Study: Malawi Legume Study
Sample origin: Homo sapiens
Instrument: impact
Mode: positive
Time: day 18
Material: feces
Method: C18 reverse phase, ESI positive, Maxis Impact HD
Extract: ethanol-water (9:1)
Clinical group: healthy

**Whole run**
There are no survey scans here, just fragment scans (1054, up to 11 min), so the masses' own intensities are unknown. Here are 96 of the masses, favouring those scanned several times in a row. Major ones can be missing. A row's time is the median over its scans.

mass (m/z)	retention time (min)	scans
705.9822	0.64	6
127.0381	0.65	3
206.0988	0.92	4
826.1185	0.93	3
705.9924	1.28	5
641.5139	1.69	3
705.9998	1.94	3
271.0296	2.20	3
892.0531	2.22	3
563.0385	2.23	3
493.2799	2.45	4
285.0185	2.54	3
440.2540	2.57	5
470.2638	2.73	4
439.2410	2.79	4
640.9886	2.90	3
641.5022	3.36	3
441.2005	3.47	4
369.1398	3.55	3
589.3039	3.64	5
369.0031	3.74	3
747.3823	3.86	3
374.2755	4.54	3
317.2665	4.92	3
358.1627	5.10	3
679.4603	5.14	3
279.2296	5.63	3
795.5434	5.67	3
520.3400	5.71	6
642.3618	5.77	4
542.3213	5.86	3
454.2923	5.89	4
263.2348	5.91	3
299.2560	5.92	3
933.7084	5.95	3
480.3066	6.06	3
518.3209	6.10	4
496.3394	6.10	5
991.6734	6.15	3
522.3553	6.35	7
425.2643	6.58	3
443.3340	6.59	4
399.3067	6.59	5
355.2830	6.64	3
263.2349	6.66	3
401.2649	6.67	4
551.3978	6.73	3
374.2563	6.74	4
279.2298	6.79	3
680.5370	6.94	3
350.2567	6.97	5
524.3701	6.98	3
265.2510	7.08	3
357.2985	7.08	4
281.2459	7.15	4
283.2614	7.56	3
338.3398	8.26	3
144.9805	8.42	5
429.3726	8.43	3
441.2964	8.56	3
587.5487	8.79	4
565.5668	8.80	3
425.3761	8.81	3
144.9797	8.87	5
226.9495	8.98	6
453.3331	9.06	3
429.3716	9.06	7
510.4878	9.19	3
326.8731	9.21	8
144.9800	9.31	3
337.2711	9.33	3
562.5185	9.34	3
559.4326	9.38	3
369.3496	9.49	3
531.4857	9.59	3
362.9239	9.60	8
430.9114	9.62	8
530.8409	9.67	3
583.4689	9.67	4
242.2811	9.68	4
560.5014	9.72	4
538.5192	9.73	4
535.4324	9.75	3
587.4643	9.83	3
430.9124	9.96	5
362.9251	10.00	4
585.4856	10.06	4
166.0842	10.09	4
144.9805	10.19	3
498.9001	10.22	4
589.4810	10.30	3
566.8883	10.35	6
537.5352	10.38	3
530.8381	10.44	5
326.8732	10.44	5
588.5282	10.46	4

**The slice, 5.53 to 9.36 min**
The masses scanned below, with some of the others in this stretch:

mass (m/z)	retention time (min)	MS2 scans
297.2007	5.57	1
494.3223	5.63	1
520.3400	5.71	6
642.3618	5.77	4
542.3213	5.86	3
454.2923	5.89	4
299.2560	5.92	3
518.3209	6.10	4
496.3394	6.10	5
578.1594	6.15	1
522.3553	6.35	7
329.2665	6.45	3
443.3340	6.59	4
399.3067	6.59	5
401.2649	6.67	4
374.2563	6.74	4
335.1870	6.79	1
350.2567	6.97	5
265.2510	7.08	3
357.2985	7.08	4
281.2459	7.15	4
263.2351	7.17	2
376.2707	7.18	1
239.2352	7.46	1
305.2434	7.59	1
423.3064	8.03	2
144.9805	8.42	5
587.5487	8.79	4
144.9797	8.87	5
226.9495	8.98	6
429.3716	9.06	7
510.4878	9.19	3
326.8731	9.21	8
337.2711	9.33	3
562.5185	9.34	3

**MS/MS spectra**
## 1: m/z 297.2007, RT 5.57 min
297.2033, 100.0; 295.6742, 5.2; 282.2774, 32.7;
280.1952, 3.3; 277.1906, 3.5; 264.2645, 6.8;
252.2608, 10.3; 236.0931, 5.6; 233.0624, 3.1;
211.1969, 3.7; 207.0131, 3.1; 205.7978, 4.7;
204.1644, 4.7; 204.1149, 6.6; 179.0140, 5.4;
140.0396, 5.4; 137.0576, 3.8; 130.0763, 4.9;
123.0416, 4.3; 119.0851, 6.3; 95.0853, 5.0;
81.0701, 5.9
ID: Low-mass fragments fit 119.0851 C9H11+, 95.0853 C7H11+, 81.0701 C6H9+.

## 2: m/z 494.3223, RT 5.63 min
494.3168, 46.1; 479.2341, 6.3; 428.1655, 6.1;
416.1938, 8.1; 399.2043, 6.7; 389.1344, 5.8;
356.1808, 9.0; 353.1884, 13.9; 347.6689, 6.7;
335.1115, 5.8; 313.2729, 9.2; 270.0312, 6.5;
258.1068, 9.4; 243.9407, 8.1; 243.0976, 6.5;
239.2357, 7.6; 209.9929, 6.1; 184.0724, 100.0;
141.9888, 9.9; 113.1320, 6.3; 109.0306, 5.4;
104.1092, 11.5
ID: Likely formula C24H48NO7P ([M+H]+, ion C24H49NO7P+).
Peaks:
113.1320: C8H17+
141.9888: CH5NO5P+
184.0724: C5H15NO4P+
239.2357: C16H31O+
243.0976: C8H20O6P+
258.1068: C8H21NO6P+
313.2729: C19H37O3+ (loss of C5H12NO4P)
356.1808: C14H31NO7P+ (loss of C10H18)
494.3168: precursor

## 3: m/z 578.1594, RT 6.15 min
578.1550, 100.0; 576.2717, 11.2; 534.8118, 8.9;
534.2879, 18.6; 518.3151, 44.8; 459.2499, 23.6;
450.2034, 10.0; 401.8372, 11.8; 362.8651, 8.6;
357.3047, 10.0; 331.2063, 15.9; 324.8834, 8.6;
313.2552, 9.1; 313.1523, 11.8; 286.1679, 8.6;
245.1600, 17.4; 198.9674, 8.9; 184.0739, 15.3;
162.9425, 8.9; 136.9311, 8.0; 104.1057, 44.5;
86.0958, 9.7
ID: Low-mass fragments fit 104.1057 C5H14NO+, 86.0958 C5H12N+. Commonly read as 104.1057 (choline), though other structures fit.

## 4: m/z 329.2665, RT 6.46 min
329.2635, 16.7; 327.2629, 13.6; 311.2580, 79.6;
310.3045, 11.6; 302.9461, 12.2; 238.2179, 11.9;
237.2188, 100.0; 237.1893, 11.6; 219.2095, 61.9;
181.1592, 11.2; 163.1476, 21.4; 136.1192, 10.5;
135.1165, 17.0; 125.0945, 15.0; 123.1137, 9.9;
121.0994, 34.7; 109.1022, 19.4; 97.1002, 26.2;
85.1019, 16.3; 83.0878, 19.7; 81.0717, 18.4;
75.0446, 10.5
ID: A weak lead: MG 16:1, C19H36O4, [M+H]+.
Peaks:
75.0446: C3H7O2+
85.1019: C6H13+
97.1002: C7H13+
121.0994: C9H13+
125.0945: C8H13O+
135.1165: C10H15+
163.1476: C12H19+
181.1592: C12H21O+ (loss of C7H16O3)
219.2095: C16H27+
237.2188: C16H29O+ (loss of C3H8O3)
311.2580: C19H35O3+ (loss of H2O)
329.2635: precursor

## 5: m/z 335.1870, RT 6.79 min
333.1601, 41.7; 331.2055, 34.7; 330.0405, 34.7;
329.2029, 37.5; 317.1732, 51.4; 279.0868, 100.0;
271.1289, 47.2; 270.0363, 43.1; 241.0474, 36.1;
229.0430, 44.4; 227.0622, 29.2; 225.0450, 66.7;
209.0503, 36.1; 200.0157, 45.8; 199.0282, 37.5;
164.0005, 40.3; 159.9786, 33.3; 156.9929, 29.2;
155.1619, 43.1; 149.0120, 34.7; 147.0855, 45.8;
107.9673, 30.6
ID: Mass differences fit H2O to 317.1732.

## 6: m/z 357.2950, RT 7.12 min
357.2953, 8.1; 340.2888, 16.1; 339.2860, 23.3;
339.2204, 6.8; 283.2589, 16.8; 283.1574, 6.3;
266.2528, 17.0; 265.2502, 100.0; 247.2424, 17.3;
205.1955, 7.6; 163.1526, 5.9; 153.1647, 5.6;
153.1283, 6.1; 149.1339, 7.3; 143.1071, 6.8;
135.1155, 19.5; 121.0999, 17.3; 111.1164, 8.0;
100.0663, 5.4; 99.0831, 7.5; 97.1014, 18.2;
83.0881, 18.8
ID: Low-mass fragments fit 143.1071 C8H15O2+, 111.1164 C8H15+, 97.1014 C7H13+.

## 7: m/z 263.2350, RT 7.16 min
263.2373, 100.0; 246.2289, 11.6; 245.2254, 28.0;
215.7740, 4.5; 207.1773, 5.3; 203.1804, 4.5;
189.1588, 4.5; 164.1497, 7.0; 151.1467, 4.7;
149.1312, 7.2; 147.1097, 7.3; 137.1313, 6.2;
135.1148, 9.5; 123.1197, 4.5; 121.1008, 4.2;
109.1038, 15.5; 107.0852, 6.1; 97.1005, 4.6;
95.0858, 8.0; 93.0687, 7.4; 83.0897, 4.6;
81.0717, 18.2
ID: The ion is C18H31O+. A better scan would help confirm this.

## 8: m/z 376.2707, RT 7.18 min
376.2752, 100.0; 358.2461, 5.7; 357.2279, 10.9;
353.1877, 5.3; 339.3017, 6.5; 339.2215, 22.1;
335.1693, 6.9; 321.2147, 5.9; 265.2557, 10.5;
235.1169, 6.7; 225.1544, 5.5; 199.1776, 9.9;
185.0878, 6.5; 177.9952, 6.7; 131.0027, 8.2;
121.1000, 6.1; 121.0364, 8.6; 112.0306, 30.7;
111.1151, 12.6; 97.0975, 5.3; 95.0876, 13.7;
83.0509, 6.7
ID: Low-mass fragments fit 111.1151 C8H15+.

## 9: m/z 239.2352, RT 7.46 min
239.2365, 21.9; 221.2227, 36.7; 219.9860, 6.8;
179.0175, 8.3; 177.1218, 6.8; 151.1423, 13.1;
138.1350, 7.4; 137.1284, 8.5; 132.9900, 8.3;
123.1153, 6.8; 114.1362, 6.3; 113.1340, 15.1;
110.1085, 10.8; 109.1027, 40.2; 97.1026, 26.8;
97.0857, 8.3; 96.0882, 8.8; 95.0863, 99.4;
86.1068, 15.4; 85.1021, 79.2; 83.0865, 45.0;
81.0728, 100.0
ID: The ion is C16H31O+. A better scan would help confirm this.

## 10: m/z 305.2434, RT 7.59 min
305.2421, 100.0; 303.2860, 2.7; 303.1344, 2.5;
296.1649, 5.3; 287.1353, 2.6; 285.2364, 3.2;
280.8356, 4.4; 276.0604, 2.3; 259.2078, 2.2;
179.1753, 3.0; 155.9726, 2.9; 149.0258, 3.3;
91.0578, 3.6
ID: Best ion formula, uncertain: C18H34NaO2+. This ion alone may not settle the call.

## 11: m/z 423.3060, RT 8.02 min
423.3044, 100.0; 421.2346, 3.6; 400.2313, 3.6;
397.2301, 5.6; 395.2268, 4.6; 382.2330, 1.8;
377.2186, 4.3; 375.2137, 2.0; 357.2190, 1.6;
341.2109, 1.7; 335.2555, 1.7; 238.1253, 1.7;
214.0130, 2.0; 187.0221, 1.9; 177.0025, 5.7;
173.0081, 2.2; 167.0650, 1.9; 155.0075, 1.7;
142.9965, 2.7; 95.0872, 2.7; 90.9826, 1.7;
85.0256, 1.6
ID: Low-mass fragments fit 142.9965 C5H3O5+.

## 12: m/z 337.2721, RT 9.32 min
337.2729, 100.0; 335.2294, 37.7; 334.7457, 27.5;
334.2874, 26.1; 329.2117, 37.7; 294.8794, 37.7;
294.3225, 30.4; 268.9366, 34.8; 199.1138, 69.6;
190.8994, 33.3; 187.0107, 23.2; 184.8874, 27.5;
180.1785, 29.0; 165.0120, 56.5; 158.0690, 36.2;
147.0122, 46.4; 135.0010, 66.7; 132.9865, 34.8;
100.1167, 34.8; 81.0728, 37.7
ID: Best ion formula, uncertain: C21H37O3+. A better scan would help confirm this.

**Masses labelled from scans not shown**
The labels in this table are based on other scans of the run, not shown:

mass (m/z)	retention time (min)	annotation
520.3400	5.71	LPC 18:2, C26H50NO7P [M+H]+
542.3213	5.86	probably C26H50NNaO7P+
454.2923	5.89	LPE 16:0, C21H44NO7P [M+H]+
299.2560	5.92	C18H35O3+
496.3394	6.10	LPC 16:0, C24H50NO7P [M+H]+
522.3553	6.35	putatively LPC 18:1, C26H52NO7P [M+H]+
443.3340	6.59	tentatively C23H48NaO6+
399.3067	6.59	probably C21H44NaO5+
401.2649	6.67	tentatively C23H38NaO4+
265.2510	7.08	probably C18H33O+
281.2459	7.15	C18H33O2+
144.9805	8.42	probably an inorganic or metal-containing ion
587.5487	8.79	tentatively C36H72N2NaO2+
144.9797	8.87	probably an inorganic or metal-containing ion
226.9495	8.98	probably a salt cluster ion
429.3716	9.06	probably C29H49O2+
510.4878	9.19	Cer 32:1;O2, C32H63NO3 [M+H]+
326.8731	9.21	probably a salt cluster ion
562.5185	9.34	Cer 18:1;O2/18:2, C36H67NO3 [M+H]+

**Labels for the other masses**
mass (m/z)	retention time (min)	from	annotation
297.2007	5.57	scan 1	unknown
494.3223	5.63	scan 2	probably C24H48NO7P [M+H]+
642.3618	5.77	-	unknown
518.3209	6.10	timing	probably [M+Na]+ of the molecule that gives 496.3394 (LPC 16:0)
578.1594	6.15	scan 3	unknown
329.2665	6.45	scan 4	tentatively MG 16:1, C19H36O4 [M+H]+
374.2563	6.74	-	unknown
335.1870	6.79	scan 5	unknown
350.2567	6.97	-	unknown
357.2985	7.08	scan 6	unknown
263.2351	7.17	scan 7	probably C18H31O+
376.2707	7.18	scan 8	unknown
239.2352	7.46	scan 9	probably C16H31O+
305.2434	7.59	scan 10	tentatively C18H34NaO2+
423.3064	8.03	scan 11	unknown
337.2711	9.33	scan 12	tentatively C21H37O3+

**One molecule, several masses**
- At 6.10 min, 2 masses probably come from one molecule, LPC 16:0 (C24H50NO7P): 496.3394 [M+H]+ and 518.3209 [M+Na]+.